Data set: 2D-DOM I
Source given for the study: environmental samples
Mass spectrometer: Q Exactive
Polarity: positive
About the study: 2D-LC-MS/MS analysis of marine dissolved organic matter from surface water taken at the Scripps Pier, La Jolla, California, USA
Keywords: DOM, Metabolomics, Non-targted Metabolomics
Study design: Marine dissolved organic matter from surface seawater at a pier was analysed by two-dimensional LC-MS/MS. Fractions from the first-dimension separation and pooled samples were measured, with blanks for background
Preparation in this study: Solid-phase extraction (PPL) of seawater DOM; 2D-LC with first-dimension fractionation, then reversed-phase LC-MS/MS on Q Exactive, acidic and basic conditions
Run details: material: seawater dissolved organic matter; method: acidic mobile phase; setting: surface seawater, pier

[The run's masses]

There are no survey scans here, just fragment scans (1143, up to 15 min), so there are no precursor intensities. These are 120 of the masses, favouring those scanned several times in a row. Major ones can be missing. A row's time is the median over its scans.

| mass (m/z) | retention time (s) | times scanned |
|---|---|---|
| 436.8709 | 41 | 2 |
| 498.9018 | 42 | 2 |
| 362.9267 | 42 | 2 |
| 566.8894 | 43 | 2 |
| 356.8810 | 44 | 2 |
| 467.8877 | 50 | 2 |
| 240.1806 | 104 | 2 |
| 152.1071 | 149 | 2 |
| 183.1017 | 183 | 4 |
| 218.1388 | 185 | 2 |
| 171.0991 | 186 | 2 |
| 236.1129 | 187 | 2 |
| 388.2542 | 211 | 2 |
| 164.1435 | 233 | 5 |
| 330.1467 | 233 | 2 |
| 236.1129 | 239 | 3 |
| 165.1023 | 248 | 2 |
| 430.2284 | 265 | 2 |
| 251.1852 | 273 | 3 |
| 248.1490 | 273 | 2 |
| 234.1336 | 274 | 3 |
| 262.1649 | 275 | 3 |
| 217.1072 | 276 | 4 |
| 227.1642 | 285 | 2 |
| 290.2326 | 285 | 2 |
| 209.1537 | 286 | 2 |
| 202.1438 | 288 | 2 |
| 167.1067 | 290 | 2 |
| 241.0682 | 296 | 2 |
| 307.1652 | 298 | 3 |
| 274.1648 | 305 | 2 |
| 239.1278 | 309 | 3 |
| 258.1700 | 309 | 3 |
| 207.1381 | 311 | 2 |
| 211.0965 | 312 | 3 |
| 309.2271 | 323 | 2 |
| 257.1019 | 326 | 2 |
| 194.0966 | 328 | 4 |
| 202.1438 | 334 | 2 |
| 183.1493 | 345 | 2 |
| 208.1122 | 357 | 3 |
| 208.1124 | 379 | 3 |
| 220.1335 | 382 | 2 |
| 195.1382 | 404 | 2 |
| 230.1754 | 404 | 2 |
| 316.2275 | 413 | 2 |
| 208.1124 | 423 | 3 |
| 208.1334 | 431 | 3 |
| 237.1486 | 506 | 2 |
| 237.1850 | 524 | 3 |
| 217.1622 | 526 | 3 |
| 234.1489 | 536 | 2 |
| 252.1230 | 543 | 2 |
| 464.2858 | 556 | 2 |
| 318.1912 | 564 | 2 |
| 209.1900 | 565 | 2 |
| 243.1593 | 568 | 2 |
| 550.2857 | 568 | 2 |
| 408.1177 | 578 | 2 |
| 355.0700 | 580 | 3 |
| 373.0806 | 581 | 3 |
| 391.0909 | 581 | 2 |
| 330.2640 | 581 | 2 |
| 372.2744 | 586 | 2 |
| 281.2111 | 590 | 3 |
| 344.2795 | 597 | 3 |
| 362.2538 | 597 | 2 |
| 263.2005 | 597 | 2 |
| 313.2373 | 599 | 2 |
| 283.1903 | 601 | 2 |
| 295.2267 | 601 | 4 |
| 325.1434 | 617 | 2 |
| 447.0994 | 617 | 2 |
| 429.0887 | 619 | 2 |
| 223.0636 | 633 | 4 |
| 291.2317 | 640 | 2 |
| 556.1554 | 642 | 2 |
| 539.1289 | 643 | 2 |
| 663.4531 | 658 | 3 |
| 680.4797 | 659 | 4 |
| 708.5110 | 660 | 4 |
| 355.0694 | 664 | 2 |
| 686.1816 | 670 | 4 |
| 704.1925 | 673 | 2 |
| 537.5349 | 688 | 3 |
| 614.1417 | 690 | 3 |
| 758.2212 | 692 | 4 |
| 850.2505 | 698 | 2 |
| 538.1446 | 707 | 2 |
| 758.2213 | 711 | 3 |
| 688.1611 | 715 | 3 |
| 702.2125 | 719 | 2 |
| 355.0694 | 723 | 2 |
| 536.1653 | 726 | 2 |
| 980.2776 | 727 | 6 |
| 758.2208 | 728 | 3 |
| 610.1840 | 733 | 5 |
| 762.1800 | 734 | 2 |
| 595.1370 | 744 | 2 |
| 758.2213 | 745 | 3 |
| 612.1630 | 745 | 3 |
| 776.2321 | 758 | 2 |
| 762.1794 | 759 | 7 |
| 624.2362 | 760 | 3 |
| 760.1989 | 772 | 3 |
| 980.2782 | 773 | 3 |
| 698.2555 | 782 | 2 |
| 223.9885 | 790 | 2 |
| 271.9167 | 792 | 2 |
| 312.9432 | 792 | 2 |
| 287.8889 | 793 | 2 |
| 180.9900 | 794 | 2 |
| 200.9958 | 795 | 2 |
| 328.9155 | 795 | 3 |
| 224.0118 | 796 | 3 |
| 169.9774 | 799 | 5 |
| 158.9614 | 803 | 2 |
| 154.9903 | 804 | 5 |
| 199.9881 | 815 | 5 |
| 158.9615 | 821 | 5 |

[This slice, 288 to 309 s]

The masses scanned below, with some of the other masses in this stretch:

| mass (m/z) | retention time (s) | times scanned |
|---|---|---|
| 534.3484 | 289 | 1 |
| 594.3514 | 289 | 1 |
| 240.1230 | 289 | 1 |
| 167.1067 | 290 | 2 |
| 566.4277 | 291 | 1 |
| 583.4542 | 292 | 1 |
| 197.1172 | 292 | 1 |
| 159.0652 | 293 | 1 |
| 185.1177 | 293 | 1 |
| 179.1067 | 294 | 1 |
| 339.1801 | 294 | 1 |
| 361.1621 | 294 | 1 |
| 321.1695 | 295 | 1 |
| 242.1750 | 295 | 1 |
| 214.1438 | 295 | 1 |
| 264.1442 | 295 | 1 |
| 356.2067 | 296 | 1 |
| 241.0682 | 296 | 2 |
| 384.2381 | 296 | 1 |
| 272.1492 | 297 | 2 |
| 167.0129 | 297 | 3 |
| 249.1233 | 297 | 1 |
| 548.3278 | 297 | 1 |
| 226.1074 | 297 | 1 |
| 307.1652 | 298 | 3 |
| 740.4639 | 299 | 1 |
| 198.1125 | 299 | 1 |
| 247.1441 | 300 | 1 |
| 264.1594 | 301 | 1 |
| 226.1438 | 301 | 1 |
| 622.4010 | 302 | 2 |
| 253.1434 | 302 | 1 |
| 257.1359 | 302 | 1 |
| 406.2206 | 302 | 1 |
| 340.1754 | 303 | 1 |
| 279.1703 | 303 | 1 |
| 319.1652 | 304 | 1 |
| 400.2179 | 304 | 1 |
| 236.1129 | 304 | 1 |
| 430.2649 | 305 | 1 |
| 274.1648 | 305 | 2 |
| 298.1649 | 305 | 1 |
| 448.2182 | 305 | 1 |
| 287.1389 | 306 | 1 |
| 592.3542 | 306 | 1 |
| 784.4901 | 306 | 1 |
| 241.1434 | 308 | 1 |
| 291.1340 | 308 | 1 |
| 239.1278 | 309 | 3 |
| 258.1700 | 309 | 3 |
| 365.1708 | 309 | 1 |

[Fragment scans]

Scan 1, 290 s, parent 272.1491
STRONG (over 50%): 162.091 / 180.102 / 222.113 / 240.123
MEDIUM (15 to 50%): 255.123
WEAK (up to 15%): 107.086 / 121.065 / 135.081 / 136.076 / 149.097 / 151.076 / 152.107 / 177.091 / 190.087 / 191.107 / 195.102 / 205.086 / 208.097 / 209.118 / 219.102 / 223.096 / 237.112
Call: The ion is C13H22NO5+.
Fragment ions:
- 255.123 C13H19O5+ (NH3 lost)
- 240.123 C12H18NO4+ (CH4O lost)
- 237.112 C13H17O4+ (H2O + NH3 lost)
- 223.096 C12H15O4+
- 222.113 C12H16NO3+
- 209.118 C12H17O3+ (CH5NO2 lost)
- 208.097 C11H14NO3+
- 195.102 C11H15O3+ (C2H7NO2 lost)
- 190.087 C11H12NO2+
- 180.102 C10H14NO2+ (C3H8O3 lost)
- 177.091 C11H13O2+
- 162.091 C10H12NO+
- 152.107 C9H14NO+
- 151.076 C9H11O2+
- 149.097 C10H13O+
- 121.065 C8H9O+

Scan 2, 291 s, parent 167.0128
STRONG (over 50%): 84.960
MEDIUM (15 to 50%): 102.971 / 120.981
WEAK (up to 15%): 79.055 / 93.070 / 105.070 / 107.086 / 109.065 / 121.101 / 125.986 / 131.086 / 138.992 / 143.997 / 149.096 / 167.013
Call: Likely inorganic or metal-containing ion.

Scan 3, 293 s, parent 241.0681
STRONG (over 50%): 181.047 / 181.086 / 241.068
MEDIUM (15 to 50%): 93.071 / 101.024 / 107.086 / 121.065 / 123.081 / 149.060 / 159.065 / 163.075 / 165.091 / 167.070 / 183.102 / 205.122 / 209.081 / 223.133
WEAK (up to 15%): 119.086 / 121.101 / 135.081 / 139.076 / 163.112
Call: [M+Na]+ of C9H14O6; a weak lead is triacetin, CC(=O)OCC(COC(C)=O)OC(C)=O or something close to it.
Structure candidates for C9H14O6 [M+Na]+, most likely first:
- triacetin, CC(=O)OCC(COC(C)=O)OC(C)=O, p=31%
- something else, p=69%
Fragment ions:
- 241.068 C9H14NaO6+ precursor
- 181.047 C7H10NaO4+ (C2H4O2 lost)
- 167.070 C9H11O3+
- 159.065 C7H11O4+ (C2H3NaO2 lost)
- 149.060 C9H9O2+
- 139.076 C8H11O2+
- 123.081 C8H11O+
- 121.065 C8H9O+
- 101.024 C4H5O3+
- 93.071 C7H9+

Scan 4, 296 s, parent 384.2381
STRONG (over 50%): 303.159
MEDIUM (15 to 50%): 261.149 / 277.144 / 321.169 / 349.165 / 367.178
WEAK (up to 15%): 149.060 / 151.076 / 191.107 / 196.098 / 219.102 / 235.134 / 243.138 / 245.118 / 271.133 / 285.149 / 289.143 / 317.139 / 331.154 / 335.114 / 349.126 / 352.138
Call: Ion formula probably C20H34NO6+.
Fragment ions:
- 321.169 C18H25O5+
- 303.159 C18H23O4+
- 289.143 C17H21O4+
- 285.149 C18H21O3+
- 271.133 C17H19O3+
- 235.134 C14H19O3+
- 196.098 C10H14NO3+
- 191.107 C12H15O2+
- 151.076 C9H11O2+
- 149.060 C9H9O2+

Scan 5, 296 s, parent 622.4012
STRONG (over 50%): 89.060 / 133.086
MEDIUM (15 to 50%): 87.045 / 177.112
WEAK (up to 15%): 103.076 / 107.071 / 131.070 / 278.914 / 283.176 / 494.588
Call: Ion C27H60NO14+, likely [M+NH4]+ of C27H56O14; structure open. Class: Organooxygen compounds.
Structure candidates for C27H56O14 [M+NH4]+, most likely first:
- COCCOCCOCCOCCOCCOCCOCCOCCOCCOCCOCCOCCOCCO, p=24%
- OCCOCCOCCOCCOCCOCCOCCCOCCOCCOCCOCCOCCOCCO (in silico), p=4%
- CC(COCCOCCOCCOCCOCCOCCO)OCCOCCOCCOCCOCCOCCO (in silico), p=3%
- CC(O)COCCOCCOCCOCCOCCOCCOCCOCCOCCOCCOCCOCCO (in silico), p=3%
- something else, p=66%
Fragment ions:
- 283.176 C12H27O7+
- 177.112 C8H17O4+
- 133.086 C6H13O3+
- 131.070 C6H11O3+
- 107.071 C4H11O3+
- 103.076 C5H11O2+
- 89.060 C4H9O2+
- 87.045 C4H7O2+

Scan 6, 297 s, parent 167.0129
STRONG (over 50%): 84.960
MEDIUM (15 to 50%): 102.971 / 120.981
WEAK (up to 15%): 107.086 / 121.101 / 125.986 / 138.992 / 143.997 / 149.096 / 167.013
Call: Likely inorganic or metal-containing ion.

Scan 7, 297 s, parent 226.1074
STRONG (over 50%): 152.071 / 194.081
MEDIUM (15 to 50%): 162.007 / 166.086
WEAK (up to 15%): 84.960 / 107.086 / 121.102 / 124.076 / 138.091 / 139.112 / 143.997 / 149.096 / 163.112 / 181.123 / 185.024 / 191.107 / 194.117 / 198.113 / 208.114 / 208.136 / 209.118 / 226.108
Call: Ion C11H16NO4+, likely [M+H]+ of C11H15NO4; structure open.
Fragment ions:
- 226.108 C11H16NO4+ precursor
- 194.081 C10H12NO3+ (CH4O lost)
- 166.086 C9H12NO2+ (C2H4O2 lost)
- 152.071 C8H10NO2+ (C3H6O2 lost)
- 139.112 C9H15O+ (C2HNO3 lost)
- 124.076 C7H10NO+
- 107.086 C8H11+

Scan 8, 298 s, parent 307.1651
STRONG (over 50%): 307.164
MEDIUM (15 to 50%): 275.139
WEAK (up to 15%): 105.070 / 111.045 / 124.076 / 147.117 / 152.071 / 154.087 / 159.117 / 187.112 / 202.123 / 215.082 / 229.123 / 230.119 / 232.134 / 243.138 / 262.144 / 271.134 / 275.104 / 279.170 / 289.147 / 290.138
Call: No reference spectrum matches. Formula: undetermined. Precursor loses NH3 to 290.138, CH4O to 275.139, CH3NO to 262.144, C2H5NO2 to 232.134. Low-mass fragments fit 159.117 C12H15+, 154.087 C8H12NO2+, 147.117 C11H15+, 124.076 C7H10NO+, 111.045 C6H7O2+, 105.070 C8H9+.

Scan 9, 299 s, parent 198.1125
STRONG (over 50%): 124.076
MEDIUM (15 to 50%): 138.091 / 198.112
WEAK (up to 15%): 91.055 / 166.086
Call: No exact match. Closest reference: pantothenic acid, CC(C)(CO)C(O)C(=O)NCCC(=O)O ([M+H-2H2O]+ 184.0968), shifted by +14.0157 (+CH2). That gives C10H16NO3+. Treat the relationship as a lead only.
Fragment ions:
- 198.112 C10H16NO3+ precursor
- 166.086 C9H12NO2+ (CH4O lost)
- 138.091 C8H12NO+ (C2H4O2 lost)
- 124.076 C7H10NO+ (C3H6O2 lost)

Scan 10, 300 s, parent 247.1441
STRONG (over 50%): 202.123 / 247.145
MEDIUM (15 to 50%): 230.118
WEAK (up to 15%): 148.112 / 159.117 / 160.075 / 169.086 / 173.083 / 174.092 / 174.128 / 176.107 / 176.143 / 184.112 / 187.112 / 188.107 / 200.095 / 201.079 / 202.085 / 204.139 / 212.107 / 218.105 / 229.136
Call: The ion is C14H19N2O2+.
Fragment ions:
- 247.145 C14H19N2O2+ precursor
- 230.118 C14H16NO2+ (NH3 lost)
- 212.107 C14H14NO+ (H2O + NH3 lost)
- 202.123 C13H16NO+ (CH3NO lost)
- 174.128 C12H16N+ (C2H3NO2 lost)
- 174.092 C11H12NO+ (C3H7NO lost)

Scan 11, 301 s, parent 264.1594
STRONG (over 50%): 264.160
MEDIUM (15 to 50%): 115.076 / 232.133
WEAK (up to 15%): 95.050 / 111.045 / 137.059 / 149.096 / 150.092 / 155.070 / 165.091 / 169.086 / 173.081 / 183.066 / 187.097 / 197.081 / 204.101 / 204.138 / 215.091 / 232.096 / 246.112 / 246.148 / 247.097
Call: Ion C15H22NO3+, likely [M+H]+ of C15H21NO3; structure open.
Fragment ions:
- 264.160 C15H22NO3+ precursor
- 232.133 C14H18NO2+ (CH4O lost)
- 204.138 C13H18NO+ (C2H4O2 lost)
- 169.086 C9H13O3+ (C6H9N lost)
- 165.091 C10H13O2+ (C5H9NO lost)
- 155.070 C8H11O3+
- 150.092 C9H12NO+
- 149.096 C10H13O+
- 137.059 C8H9O2+
- 115.076 C6H11O2+
- 111.045 C6H7O2+
- 95.050 C6H7O+

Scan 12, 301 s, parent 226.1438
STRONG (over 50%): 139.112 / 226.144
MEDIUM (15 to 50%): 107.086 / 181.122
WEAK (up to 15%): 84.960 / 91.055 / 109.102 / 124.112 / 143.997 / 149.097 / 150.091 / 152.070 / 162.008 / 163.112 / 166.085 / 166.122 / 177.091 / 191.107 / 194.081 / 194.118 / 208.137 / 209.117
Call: Ion C12H20NO3+, likely [M+H]+ of C12H19NO3; structure open.
Fragment ions:
- 226.144 C12H20NO3+ precursor
- 209.117 C12H17O3+ (NH3 lost)
- 194.118 C11H16NO2+ (CH4O lost)
- 191.107 C12H15O2+ (H2O + NH3 lost)
- 181.122 C11H17O2+ (CH3NO lost)
- 177.091 C11H13O2+
- 166.122 C10H16NO+ (C2H4O2 lost)
- 163.112 C11H15O+ (CH5NO2 lost)
- 152.070 C8H10NO2+ (C4H10O lost)
- 149.097 C10H13O+ (C2H7NO2 lost)
- 139.112 C9H15O+ (C3H5NO2 lost)
- 124.112 C8H14N+
- 107.086 C8H11+

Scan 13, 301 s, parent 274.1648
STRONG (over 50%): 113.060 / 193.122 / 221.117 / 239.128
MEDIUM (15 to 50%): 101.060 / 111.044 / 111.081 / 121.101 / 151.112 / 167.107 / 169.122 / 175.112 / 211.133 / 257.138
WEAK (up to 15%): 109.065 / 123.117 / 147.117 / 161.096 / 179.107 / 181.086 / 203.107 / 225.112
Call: The ion is C13H24NO5+.
Fragment ions:
- 257.138 C13H21O5+ (NH3 lost)
- 239.128 C13H19O4+ (H2O + NH3 lost)
- 225.112 C12H17O4+
- 221.117 C13H17O3+ (2 H2O + NH3 lost)
- 211.133 C12H19O3+ (CH5NO2 lost)
- 203.107 C13H15O2+
- 193.122 C12H17O2+
- 181.086 C10H13O3+
- 179.107 C11H15O2+
- 175.112 C12H15O+
- 169.122 C10H17O2+
- 167.107 C10H15O2+
- 161.096 C11H13O+
- 151.112 C10H15O+
- 147.117 C11H15+
- 123.117 C9H15+
- 121.101 C9H13+
- 113.060 C6H9O2+
- 111.081 C7H11O+
- 111.044 C6H7O2+
- 109.065 C7H9O+
- 101.060 C5H9O2+

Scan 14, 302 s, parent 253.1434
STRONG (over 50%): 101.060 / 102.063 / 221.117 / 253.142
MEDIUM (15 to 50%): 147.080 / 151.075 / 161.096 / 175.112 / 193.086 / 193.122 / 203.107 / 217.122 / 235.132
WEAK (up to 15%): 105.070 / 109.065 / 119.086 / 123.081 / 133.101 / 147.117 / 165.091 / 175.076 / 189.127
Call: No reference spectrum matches. Formula: undetermined. Precursor loses H2O to 235.132, CH4O to 221.117, 2 H2O to 217.122, C2H4O2 to 193.122. Low-mass fragments fit 147.117 C11H15+, 133.101 C10H13+, 123.081 C8H11O+, 119.086 C9H11+, 109.065 C7H9O+, 105.070 C8H9+, 101.060 C5H9O2+.

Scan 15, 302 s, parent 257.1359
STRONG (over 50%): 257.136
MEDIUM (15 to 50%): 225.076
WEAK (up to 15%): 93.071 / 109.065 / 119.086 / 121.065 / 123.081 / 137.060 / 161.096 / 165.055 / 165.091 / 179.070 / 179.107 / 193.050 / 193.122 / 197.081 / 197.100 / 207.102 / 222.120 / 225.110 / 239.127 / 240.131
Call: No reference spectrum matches. Formula: undetermined. Precursor loses CH4O to 225.110. Low-mass fragments fit 119.086 C9H11+, 93.071 C7H9+.

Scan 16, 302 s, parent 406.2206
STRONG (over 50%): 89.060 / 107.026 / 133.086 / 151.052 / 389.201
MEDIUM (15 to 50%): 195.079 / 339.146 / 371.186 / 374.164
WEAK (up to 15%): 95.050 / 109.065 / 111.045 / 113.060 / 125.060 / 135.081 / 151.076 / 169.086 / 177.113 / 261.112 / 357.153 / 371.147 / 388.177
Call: Tentatively OCCOCCOCCOCCOCCOCCOCCOCCCl (C16H33ClO8, [M+NH4]+). Class: Organooxygen compounds.
Structure candidates for C16H33ClO8 [M+NH4]+, most likely first:
- OCCOCCOCCOCCOCCOCCOCCOCCCl, p=62%
- something else, p=38%
Fragment ions:
- 195.079 C8H16ClO3+
- 177.113 C8H17O4+
- 169.086 C9H13O3+
- 151.076 C9H11O2+
- 151.052 C6H12ClO2+
- 135.081 C9H11O+
- 133.086 C6H13O3+
- 125.060 C7H9O2+
- 113.060 C6H9O2+
- 111.045 C6H7O2+
- 109.065 C7H9O+
- 107.026 C4H8ClO+
- 95.050 C6H7O+
- 89.060 C4H9O2+

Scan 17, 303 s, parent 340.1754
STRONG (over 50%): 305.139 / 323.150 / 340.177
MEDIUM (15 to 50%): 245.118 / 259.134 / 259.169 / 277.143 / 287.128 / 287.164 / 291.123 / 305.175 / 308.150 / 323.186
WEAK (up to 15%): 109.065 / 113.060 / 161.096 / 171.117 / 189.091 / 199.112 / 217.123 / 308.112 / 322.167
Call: Ion C17H26NO6+, likely [M+NH4]+ of C17H22O6; structure open.
Fragment ions:
- 340.177 C17H26NO6+ precursor
- 323.150 C17H23O6+ (NH3 lost)
- 322.167 C17H24NO5+ (H2O lost)
- 308.150 C16H22NO5+ (CH4O lost)
- 305.139 C17H21O5+ (H2O + NH3 lost)
- 291.123 C16H19O5+
- 287.128 C17H19O4+ (2 H2O + NH3 lost)
- 277.143 C16H21O4+ (CH5NO2 lost)
- 259.134 C16H19O3+
- 245.118 C15H17O3+
- 217.123 C14H17O2+
- 199.112 C14H15O+
- 189.091 C12H13O2+
- 171.117 C13H15+
- 161.096 C11H13O+
- 113.060 C6H9O2+
- 109.065 C7H9O+

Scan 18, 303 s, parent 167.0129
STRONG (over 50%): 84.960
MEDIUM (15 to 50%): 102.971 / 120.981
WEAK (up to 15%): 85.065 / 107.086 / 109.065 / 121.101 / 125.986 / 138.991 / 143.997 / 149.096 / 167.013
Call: Likely inorganic or metal-containing ion.

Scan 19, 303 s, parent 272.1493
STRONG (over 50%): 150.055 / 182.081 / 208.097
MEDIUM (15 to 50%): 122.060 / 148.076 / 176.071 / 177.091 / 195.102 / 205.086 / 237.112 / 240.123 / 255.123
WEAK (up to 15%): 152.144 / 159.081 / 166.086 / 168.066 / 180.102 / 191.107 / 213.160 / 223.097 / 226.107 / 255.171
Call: Ion formula probably C13H22NO5+.
Fragment ions:
- 255.123 C13H19O5+ (NH3 lost)
- 240.123 C12H18NO4+ (CH4O lost)
- 237.112 C13H17O4+ (H2O + NH3 lost)
- 226.107 C11H16NO4+ (C2H6O lost)
- 223.097 C12H15O4+
- 208.097 C11H14NO3+
- 205.086 C12H13O3+
- 195.102 C11H15O3+ (C2H7NO2 lost)
- 191.107 C12H15O2+
- 182.081 C9H12NO3+ (C4H10O2 lost)
- 180.102 C10H14NO2+ (C3H8O3 lost)
- 177.091 C11H13O2+
- 176.071 C10H10NO2+
- 168.066 C8H10NO3+
- 166.086 C9H12NO2+
- 159.081 C11H11O+
- 152.144 C10H18N+

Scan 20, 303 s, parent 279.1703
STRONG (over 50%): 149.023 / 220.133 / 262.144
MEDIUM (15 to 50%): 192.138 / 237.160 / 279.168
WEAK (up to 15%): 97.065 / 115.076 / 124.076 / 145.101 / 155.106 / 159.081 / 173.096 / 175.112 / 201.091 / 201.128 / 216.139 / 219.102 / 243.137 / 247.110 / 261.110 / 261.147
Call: The ion is C15H23N2O3+.
Fragment ions:
- 279.168 C15H23N2O3+ precursor
- 262.144 C15H20NO3+ (NH3 lost)
- 237.160 C13H21N2O2+ (C2H2O lost)
- 220.133 C13H18NO2+ (C2H5NO lost)
- 219.102 C13H15O3+ (C2H8N2 lost)
- 216.139 C14H18NO+ (CH5NO2 lost)
- 201.128 C14H17O+ (CH6N2O2 lost)
- 201.091 C13H13O2+
- 192.138 C12H18NO+ (C3H5NO2 lost)
- 175.112 C12H15O+
- 173.096 C12H13O+
- 159.081 C11H11O+
- 155.106 C9H15O2+
- 149.023 C8H5O3+
- 145.101 C11H13+
- 124.076 C7H10NO+
- 115.076 C6H11O2+
- 97.065 C6H9O+

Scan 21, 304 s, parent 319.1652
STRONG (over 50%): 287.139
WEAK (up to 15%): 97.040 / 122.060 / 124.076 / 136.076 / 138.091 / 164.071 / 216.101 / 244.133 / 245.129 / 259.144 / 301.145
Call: The ion is C17H23N2O4+.
Fragment ions:
- 287.139 C16H19N2O3+ (CH4O lost)
- 245.129 C14H17N2O2+ (C3H6O2 lost)
- 164.071 C9H10NO2+
- 136.076 C8H10NO+
- 124.076 C7H10NO+
- 122.060 C7H8NO+

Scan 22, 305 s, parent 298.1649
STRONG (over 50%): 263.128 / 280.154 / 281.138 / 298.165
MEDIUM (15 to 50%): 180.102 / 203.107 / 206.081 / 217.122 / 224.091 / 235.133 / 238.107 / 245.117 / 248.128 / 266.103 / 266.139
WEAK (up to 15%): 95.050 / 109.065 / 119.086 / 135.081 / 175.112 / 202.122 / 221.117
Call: The ion is C15H24NO5+.
Fragment ions:
- 298.165 C15H24NO5+ precursor
- 280.154 C15H22NO4+ (H2O lost)
- 266.139 C14H20NO4+ (CH4O lost)
- 263.128 C15H19O4+ (H2O + NH3 lost)
- 248.128 C14H18NO3+
- 245.117 C15H17O3+ (2 H2O + NH3 lost)
- 238.107 C12H16NO4+ (C3H8O lost)
- 235.133 C14H19O3+ (CH5NO2 lost)
- 221.117 C13H17O3+ (C2H7NO2 lost)
- 217.122 C14H17O2+
- 203.107 C13H15O2+
- 202.122 C13H16NO+
- 180.102 C10H14NO2+
- 175.112 C12H15O+
- 135.081 C9H11O+
- 119.086 C9H11+
- 109.065 C7H9O+
- 95.050 C6H7O+

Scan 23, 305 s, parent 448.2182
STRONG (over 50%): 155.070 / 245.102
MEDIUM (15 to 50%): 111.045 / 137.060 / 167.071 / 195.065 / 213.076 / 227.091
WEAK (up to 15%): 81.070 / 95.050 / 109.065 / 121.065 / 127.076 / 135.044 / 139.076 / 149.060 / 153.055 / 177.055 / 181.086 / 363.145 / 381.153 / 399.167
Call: Ion C20H34NO10+, likely [M+NH4]+ of C20H30O10; structure open.
Fragment ions:
- 399.167 C19H27O9+
- 363.145 C19H23O7+
- 245.102 C11H17O6+
- 227.091 C11H15O5+
- 213.076 C10H13O5+
- 195.065 C10H11O4+
- 181.086 C10H13O3+
- 177.055 C10H9O3+
- 167.071 C9H11O3+
- 155.070 C8H11O3+
- 153.055 C8H9O3+
- 149.060 C9H9O2+
- 139.076 C8H11O2+
- 137.060 C8H9O2+
- 135.044 C8H7O2+
- 127.076 C7H11O2+
- 121.065 C8H9O+
- 111.045 C6H7O2+
- 109.065 C7H9O+
- 95.050 C6H7O+
- 81.070 C6H9+

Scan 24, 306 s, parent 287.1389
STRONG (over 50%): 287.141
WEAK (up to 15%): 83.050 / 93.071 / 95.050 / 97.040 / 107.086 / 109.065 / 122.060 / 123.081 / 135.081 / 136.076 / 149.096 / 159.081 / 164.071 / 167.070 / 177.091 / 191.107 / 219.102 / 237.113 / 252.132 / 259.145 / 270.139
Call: Level 4: C16H19N2O3+.
Fragment ions:
- 287.141 C16H19N2O3+ precursor
- 259.145 C15H19N2O2+ (CO lost)
- 219.102 C13H15O3+ (C3H4N2 lost)
- 191.107 C12H15O2+ (C4H4N2O lost)
- 177.091 C11H13O2+
- 167.070 C9H11O3+
- 164.071 C9H10NO2+
- 159.081 C11H11O+
- 149.096 C10H13O+
- 136.076 C8H10NO+
- 135.081 C9H11O+
- 123.081 C8H11O+
- 122.060 C7H8NO+
- 109.065 C7H9O+
- 107.086 C8H11+
- 97.040 C4H5N2O+
- 95.050 C6H7O+
- 93.071 C7H9+
- 83.050 C5H7O+

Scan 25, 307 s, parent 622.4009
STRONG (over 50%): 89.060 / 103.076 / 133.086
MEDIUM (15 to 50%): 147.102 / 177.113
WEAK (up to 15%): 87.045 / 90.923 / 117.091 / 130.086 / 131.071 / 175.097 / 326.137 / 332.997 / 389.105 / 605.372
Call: Tentatively COCCOCCOCCOCCOCCOCCOCCOCCOCCOCCOCCOCCOCCO (C27H56O14, [M+NH4]+). Class: Organooxygen compounds.
Structure candidates for C27H56O14 [M+NH4]+, most likely first:
- COCCOCCOCCOCCOCCOCCOCCOCCOCCOCCOCCOCCOCCO, p=64%
- something else, p=36%
Fragment ions:
- 177.113 C8H17O4+
- 175.097 C8H15O4+
- 147.102 C7H15O3+
- 133.086 C6H13O3+
- 131.071 C6H11O3+
- 117.091 C6H13O2+
- 103.076 C5H11O2+
- 89.060 C4H9O2+
- 87.045 C4H7O2+

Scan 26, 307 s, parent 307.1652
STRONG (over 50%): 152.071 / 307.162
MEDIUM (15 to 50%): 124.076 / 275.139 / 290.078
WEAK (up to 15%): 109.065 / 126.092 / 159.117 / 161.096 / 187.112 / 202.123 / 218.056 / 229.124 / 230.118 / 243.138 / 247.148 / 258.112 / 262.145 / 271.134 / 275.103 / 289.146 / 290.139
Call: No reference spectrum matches. Formula candidates: C16H23N2O4+ 0.90. The first would be C16H22N2O4 as [M+H]+. Assuming C16H23N2O4+: peaks explained: 290.139 C16H20NO4+, 275.139 C15H19N2O3+, 262.145 C15H20NO3+, 258.112 C15H16NO3+, 230.118 C14H16NO2+, 229.124 C15H17O2+, 202.123 C13H16NO+, 187.112 C13H15O+, 161.096 C11H13O+, 159.117 C12H15+, 152.071 C8H10NO2+, 126.092 C7H12NO+, 124.076 C7H10NO+, 109.065 C7H9O+. Precursor loses NH3 to 290.139, CH4O to 275.139.

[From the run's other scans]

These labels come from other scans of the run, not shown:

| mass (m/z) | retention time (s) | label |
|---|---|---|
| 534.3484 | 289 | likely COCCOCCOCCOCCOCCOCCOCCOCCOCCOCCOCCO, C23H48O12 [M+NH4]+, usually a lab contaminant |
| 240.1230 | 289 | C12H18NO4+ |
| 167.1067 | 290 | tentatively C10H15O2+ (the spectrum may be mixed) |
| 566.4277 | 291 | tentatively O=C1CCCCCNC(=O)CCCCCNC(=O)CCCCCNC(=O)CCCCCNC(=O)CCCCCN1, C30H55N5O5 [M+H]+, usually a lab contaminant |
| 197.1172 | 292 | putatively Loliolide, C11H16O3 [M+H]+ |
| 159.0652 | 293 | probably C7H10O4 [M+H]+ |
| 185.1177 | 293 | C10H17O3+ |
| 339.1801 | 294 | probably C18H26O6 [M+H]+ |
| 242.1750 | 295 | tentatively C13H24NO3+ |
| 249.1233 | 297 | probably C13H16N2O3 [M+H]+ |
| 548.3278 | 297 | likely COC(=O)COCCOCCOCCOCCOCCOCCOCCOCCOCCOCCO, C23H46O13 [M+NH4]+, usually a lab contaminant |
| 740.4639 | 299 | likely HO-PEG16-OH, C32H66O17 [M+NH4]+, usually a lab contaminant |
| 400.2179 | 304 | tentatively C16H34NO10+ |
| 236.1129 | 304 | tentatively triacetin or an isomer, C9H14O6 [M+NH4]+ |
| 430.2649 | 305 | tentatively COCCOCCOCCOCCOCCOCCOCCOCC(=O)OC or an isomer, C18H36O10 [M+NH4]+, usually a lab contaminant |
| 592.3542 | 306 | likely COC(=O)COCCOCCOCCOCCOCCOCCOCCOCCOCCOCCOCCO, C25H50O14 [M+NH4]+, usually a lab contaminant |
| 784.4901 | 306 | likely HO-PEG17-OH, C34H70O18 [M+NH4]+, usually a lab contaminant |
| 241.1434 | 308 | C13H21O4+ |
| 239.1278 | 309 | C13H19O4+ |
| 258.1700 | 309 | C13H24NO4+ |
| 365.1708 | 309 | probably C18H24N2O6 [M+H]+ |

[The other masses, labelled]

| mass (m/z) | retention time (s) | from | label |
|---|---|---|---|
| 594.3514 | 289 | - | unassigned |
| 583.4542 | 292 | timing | probably [M+NH4]+ of the molecule that gives 566.4277 (C30H55N5O5), usually a lab contaminant |
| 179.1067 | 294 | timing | probably [M+H-H2O]+ of the molecule that gives 197.1172 (putatively Loliolide) |
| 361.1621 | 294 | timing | probably [M+Na]+ of the molecule that gives 339.1801 (C18H26O6) |
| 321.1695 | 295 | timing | probably [M+H-H2O]+ of the molecule that gives 339.1801 (C18H26O6) |
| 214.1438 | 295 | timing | probably [M+NH4]+ of the molecule that gives 197.1172 (putatively Loliolide) |
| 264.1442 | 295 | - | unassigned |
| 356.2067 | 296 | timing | probably [M+NH4]+ of the molecule that gives 339.1801 (C18H26O6) |
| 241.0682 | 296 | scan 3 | tentatively triacetin or an isomer, C9H14O6 [M+Na]+ |
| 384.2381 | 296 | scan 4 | tentatively C20H34NO6+ |
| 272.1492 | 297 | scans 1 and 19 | C13H22NO5+ |
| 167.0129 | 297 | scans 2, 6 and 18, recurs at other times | probably an inorganic or metal-containing ion (perhaps background, or a peak's tail) |
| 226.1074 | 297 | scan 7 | probably C11H15NO4 [M+H]+ |
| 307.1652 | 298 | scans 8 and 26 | unassigned |
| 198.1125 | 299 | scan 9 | C10H16NO3+ |
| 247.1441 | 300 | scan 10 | C14H19N2O2+ |
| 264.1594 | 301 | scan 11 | probably C15H21NO3 [M+H]+ |
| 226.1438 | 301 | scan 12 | probably C12H19NO3 [M+H]+ |
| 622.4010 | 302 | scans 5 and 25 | tentatively COCCOCCOCCOCCOCCOCCOCCOCCOCCOCCOCCOCCOCCO, C27H56O14 [M+NH4]+, usually a lab contaminant |
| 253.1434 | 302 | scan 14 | unassigned |
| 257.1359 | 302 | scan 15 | unassigned |
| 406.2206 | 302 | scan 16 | tentatively OCCOCCOCCOCCOCCOCCOCCOCCCl, C16H33ClO8 [M+NH4]+, usually a lab contaminant |
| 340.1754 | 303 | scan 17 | probably C17H22O6 [M+NH4]+ |
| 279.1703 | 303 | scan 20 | C15H23N2O3+ |
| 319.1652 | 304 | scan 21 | C17H23N2O4+ |
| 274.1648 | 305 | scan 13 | C13H24NO5+ |
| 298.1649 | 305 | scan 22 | C15H24NO5+ |
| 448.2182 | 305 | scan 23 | probably C20H30O10 [M+NH4]+ |
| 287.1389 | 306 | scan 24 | C16H19N2O3+ |
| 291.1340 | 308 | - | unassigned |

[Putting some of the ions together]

- At 291 s, 2 masses probably come from one molecule, tentatively O=C1CCCCCNC(=O)CCCCCNC(=O)CCCCCNC(=O)CCCCCNC(=O)CCCCCN1 (C30H55N5O5), usually a lab contaminant: 566.4277 [M+H]+ and 583.4542 [M+NH4]+.
- At 292 s, 3 masses probably come from one molecule, putatively Loliolide (C11H16O3): 197.1172 [M+H]+, 214.1438 [M+NH4]+ and 179.1067 [M+H-H2O]+.
- At 294 s, 4 masses probably come from one molecule, C18H26O6: 339.1801 [M+H]+, 361.1621 [M+Na]+, 356.2067 [M+NH4]+ and 321.1695 [M+H-H2O]+.